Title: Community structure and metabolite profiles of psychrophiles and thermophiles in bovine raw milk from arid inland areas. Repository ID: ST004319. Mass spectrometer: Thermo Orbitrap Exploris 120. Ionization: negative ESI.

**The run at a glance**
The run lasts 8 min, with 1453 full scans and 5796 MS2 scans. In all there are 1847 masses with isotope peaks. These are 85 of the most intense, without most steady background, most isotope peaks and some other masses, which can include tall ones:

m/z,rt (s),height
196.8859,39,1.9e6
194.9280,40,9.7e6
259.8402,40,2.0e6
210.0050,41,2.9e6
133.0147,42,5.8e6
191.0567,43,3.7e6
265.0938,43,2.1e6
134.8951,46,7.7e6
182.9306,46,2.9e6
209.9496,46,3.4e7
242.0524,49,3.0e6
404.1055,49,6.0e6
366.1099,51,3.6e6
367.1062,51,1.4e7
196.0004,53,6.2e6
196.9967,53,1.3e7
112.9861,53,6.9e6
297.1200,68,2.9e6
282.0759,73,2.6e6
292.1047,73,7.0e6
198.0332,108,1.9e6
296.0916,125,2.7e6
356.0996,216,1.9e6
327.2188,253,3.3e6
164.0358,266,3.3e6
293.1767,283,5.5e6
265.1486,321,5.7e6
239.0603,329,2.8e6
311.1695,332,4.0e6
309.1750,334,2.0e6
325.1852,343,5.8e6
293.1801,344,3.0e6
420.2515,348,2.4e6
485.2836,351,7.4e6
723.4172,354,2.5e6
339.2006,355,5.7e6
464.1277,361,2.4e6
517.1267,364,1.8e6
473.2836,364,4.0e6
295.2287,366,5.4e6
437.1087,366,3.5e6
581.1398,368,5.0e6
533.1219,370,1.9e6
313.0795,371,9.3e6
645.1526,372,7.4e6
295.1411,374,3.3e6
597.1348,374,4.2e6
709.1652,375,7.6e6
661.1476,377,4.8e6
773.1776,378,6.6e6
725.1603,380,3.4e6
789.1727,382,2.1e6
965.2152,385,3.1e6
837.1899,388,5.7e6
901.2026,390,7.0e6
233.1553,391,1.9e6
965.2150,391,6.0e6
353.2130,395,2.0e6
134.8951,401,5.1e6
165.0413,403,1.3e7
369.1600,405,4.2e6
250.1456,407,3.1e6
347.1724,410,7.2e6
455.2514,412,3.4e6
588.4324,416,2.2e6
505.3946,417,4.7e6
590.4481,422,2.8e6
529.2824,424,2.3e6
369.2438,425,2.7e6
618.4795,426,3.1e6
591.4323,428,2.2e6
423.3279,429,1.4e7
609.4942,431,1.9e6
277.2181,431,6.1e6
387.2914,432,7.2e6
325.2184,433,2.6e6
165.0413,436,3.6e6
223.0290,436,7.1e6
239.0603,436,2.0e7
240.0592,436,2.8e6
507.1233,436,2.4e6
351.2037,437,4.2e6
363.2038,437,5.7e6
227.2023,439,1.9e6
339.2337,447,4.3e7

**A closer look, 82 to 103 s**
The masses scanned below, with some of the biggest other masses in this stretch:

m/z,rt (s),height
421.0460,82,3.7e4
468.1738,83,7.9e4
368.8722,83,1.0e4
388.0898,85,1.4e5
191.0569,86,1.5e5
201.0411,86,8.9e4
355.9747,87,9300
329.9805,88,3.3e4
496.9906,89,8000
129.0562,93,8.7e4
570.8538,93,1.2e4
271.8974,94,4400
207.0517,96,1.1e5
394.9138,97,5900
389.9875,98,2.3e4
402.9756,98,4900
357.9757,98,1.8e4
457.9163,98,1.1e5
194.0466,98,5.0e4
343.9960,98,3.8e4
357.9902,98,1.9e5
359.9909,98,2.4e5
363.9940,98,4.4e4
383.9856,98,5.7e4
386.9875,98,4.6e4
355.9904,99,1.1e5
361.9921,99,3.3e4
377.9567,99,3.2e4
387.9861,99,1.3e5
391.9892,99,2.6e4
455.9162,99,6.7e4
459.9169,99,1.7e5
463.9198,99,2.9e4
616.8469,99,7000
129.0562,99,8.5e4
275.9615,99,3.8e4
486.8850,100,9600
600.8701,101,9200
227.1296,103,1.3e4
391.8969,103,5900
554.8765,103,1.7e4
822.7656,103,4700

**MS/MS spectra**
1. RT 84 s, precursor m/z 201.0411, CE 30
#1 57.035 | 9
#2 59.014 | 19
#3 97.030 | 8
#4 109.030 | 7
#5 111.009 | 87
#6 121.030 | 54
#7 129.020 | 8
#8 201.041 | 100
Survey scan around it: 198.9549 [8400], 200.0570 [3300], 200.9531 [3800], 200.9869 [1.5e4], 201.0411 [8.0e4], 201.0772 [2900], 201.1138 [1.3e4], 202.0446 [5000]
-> Ion formula C8H9O6-; adduct and structure open. Confidence 0.99.
Possible structures for C8H10O6 [M-H]- (probability):
3-ethoxycarbonylpent-2-enedioic acid, CCOC(=O)C(=CC(=O)O)CC(=O)O 0.16
none of these 0.84
Peak assignments:
201.041 C8H9O6- precursor
129.020 C5H5O4- (loss of C3H4O2)
121.030 C7H5O2- (loss of CH4O4)
111.009 C5H3O3- (loss of C3H6O3)
109.030 C6H5O2- (loss of C2H4O4)
97.030 C5H5O2- (loss of C3H4O4)
59.014 C2H3O2- (loss of C6H6O4)
57.035 C3H5O- (loss of C5H4O5)

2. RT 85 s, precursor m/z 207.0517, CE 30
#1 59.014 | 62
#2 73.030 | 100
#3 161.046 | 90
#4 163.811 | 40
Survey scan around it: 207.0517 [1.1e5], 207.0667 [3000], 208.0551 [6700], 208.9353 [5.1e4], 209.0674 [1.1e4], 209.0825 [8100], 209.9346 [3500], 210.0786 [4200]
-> Ion formula C7H11O7-; adduct and structure open. Confidence 1.00.
Peak assignments:
161.046 C6H9O5- (loss of CH2O2)
73.030 C3H5O2- (loss of C4H6O5)
59.014 C2H3O2- (loss of C5H8O5)

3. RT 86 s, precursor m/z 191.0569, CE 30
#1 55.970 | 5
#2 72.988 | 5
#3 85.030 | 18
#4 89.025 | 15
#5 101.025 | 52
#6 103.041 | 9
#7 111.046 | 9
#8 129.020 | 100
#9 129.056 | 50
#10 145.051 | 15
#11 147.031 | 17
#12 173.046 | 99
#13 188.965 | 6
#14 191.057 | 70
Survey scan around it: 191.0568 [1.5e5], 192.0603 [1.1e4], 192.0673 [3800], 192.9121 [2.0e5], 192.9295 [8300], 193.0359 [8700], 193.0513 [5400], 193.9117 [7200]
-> Ion formula C7H11O6-; adduct and structure open. Confidence 1.00.
Peak assignments:
191.057 C7H11O6- precursor
173.046 C7H9O5- (loss of H2O)
147.031 C5H7O5- (loss of C2H4O)
145.051 C6H9O4- (loss of CH2O2)
129.056 C6H9O3- (loss of CH2O3)
129.020 C5H5O4- (loss of C2H6O2)
111.046 C6H7O2- (loss of CH4O4)
103.041 C4H7O3- (loss of C3H4O3)
101.025 C4H5O3- (loss of C3H6O3)
89.025 C3H5O3- (loss of C4H6O3)
85.030 C4H5O2- (loss of C3H6O4)

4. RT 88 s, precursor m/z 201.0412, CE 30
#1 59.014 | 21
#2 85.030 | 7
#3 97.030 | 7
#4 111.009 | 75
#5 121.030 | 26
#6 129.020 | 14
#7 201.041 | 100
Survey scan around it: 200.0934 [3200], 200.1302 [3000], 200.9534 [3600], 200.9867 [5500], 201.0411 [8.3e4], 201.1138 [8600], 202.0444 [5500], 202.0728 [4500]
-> Ion formula C8H9O6-; adduct and structure open. Confidence 1.00.
Peak assignments:
201.041 C8H9O6- precursor
129.020 C5H5O4- (loss of C3H4O2)
121.030 C7H5O2- (loss of CH4O4)
111.009 C5H3O3- (loss of C3H6O3)
97.030 C5H5O2- (loss of C3H4O4)
85.030 C4H5O2- (loss of C4H4O4)
59.014 C2H3O2- (loss of C6H6O4)

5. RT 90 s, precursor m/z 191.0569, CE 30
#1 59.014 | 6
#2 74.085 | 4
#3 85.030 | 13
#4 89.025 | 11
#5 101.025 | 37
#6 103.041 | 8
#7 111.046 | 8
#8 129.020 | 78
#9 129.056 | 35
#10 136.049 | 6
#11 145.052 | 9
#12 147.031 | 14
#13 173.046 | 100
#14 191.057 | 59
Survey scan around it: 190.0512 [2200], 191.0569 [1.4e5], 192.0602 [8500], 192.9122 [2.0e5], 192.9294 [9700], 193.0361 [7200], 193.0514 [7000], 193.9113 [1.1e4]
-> Ion formula C7H11O6-; adduct and structure open. Confidence 1.00.
Peak assignments:
191.057 C7H11O6- precursor
173.046 C7H9O5- (loss of H2O)
147.031 C5H7O5- (loss of C2H4O)
145.052 C6H9O4- (loss of CH2O2)
129.056 C6H9O3- (loss of CH2O3)
129.020 C5H5O4- (loss of C2H6O2)
111.046 C6H7O2- (loss of CH4O4)
103.041 C4H7O3- (loss of C3H4O3)
101.025 C4H5O3- (loss of C3H6O3)
89.025 C3H5O3- (loss of C4H6O3)
85.030 C4H5O2- (loss of C3H6O4)
59.014 C2H3O2- (loss of C5H8O4)

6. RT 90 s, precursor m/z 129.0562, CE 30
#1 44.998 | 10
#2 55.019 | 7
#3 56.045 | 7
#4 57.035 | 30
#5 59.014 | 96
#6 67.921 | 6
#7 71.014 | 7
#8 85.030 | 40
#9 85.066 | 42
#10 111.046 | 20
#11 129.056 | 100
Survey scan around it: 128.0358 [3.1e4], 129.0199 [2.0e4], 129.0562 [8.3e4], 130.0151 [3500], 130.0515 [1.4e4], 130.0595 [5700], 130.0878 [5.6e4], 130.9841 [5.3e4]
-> Ion formula C6H9O3-; adduct and structure open. Confidence 1.00.
Peak assignments:
129.056 C6H9O3- precursor
111.046 C6H7O2- (loss of H2O)
85.066 C5H9O- (loss of CO2)
85.030 C4H5O2- (loss of C2H4O)
71.014 C3H3O2- (loss of C3H6O)
59.014 C2H3O2- (loss of C4H6O)
57.035 C3H5O- (loss of C3H4O2)
55.019 C3H3O- (loss of C3H6O2)
44.998 CHO2- (loss of C5H8O)

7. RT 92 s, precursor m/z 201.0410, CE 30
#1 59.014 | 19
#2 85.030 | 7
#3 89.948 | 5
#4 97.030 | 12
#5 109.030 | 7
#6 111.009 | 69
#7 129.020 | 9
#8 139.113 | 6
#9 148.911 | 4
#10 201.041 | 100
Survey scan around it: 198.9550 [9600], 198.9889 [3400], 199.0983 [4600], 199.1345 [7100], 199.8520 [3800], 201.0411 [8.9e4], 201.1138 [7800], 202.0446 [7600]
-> Ion formula C8H9O6-; adduct and structure open. Confidence 1.00.
Peak assignments:
201.041 C8H9O6- precursor
129.020 C5H5O4- (loss of C3H4O2)
111.009 C5H3O3- (loss of C3H6O3)
109.030 C6H5O2- (loss of C2H4O4)
97.030 C5H5O2- (loss of C3H4O4)
85.030 C4H5O2- (loss of C4H4O4)
59.014 C2H3O2- (loss of C6H6O4)

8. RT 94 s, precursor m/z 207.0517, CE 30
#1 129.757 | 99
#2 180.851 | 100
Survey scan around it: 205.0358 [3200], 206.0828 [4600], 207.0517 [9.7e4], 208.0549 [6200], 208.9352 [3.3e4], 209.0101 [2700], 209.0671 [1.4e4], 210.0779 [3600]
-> Ion formula C7H11O7-; adduct and structure open. A better scan would help confirm this. Much of the strong signal is not assigned to this ion.

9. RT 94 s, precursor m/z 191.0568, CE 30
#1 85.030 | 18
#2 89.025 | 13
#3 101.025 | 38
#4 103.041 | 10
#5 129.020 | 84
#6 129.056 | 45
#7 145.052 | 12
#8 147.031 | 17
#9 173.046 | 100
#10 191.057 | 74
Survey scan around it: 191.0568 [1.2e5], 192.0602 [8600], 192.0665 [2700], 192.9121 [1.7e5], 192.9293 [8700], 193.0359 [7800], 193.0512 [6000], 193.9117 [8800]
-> Ion formula C7H11O6-; adduct and structure open. Confidence 1.00.
Peak assignments:
191.057 C7H11O6- precursor
173.046 C7H9O5- (loss of H2O)
147.031 C5H7O5- (loss of C2H4O)
145.052 C6H9O4- (loss of CH2O2)
129.056 C6H9O3- (loss of CH2O3)
129.020 C5H5O4- (loss of C2H6O2)
103.041 C4H7O3- (loss of C3H4O3)
101.025 C4H5O3- (loss of C3H6O3)
89.025 C3H5O3- (loss of C4H6O3)
85.030 C4H5O2- (loss of C3H6O4)

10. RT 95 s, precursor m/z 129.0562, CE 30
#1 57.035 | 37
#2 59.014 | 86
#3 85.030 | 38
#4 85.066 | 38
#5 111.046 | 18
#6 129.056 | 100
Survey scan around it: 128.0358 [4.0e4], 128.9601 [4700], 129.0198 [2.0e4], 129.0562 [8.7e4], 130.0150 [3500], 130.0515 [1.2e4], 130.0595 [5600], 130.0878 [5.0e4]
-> Ion formula C6H9O3-; adduct and structure open. Confidence 1.00.
Peak assignments:
129.056 C6H9O3- precursor
111.046 C6H7O2- (loss of H2O)
85.066 C5H9O- (loss of CO2)
85.030 C4H5O2- (loss of C2H4O)
59.014 C2H3O2- (loss of C4H6O)
57.035 C3H5O- (loss of C3H4O2)

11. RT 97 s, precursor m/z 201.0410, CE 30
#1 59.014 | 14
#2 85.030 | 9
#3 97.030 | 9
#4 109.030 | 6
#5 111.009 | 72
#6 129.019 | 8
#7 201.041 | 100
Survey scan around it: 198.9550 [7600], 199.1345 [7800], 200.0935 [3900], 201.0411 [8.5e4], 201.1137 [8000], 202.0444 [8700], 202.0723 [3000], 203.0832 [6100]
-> Ion formula C8H9O6-; adduct and structure open. Confidence 0.99.
Possible structures for C8H10O6 [M-H]- (probability):
3-ethoxycarbonylpent-2-enedioic acid, CCOC(=O)C(=CC(=O)O)CC(=O)O 0.17
none of these 0.83
Peak assignments:
201.041 C8H9O6- precursor
129.019 C5H5O4- (loss of C3H4O2)
111.009 C5H3O3- (loss of C3H6O3)
109.030 C6H5O2- (loss of C2H4O4)
97.030 C5H5O2- (loss of C3H4O4)
85.030 C4H5O2- (loss of C4H4O4)
59.014 C2H3O2- (loss of C6H6O4)

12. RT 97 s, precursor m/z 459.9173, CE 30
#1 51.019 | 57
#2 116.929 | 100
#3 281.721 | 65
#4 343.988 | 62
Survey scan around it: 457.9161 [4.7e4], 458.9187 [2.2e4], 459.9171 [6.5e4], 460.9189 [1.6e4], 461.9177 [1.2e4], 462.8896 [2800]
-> Reads as inorganic or metal-containing ion. Confidence 0.65.

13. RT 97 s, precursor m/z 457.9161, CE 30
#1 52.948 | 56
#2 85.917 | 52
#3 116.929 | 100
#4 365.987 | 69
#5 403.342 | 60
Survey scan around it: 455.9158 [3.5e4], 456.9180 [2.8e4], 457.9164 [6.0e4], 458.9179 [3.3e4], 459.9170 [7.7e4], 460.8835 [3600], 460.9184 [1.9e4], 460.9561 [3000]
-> Reads as inorganic or metal-containing ion. Confidence 0.65.

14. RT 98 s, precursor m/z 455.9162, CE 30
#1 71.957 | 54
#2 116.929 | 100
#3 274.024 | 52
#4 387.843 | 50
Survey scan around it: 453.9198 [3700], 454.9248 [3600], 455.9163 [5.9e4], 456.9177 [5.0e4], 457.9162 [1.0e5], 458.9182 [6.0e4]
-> Reads as inorganic or metal-containing ion. Confidence 0.65.

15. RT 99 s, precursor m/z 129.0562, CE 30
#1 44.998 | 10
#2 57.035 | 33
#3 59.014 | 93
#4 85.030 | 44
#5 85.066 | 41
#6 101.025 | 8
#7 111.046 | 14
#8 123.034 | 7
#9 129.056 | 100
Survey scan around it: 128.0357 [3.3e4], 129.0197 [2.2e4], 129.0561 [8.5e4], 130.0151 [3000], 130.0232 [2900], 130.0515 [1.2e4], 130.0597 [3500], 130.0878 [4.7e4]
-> Ion formula C6H9O3-; adduct and structure open. Confidence 1.00.
Peak assignments:
129.056 C6H9O3- precursor
111.046 C6H7O2- (loss of H2O)
101.025 C4H5O3- (loss of C2H4)
85.066 C5H9O- (loss of CO2)
85.030 C4H5O2- (loss of C2H4O)
59.014 C2H3O2- (loss of C4H6O)
57.035 C3H5O- (loss of C3H4O2)
44.998 CHO2- (loss of C5H8O)

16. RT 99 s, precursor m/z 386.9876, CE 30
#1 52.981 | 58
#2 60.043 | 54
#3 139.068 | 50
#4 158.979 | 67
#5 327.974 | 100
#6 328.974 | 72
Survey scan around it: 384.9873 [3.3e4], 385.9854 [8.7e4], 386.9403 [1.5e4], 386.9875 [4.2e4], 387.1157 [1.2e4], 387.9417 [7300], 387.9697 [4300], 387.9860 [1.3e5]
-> Reads as inorganic or metal-containing ion. Confidence 0.65.

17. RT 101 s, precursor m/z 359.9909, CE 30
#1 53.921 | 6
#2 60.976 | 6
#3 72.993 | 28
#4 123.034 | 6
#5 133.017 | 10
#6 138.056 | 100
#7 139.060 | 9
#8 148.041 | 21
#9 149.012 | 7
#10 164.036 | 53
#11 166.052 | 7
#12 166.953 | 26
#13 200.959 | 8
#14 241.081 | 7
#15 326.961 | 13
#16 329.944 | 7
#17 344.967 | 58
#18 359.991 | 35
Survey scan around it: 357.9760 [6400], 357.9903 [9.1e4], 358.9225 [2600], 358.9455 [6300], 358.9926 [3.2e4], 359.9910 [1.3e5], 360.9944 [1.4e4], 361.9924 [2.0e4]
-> No confident match or formula.

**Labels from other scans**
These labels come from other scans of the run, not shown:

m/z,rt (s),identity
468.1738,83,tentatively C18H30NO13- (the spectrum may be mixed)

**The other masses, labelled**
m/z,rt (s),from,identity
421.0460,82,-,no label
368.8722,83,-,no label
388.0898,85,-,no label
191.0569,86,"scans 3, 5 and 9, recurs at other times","C7H11O6- (perhaps background, or a peak's tail)"
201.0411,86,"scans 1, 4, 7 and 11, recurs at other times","C8H9O6- (perhaps background, or a peak's tail)"
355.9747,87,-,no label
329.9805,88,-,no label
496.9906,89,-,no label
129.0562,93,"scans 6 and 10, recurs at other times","C6H9O3- (perhaps background, or a peak's tail)"
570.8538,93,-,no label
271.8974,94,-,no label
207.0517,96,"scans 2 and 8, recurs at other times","C7H11O7- (perhaps background, or a peak's tail)"
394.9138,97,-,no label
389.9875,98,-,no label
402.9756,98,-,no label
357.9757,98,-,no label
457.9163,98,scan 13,probably an inorganic or metal-containing ion
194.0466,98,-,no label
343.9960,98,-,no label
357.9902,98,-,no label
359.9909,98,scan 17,no label
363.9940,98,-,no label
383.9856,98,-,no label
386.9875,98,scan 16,probably an inorganic or metal-containing ion
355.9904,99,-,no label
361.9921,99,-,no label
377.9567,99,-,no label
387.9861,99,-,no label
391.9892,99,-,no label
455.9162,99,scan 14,probably an inorganic or metal-containing ion
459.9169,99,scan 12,probably an inorganic or metal-containing ion
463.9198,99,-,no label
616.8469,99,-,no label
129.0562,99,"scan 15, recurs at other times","C6H9O3- (perhaps background, or a peak's tail)"
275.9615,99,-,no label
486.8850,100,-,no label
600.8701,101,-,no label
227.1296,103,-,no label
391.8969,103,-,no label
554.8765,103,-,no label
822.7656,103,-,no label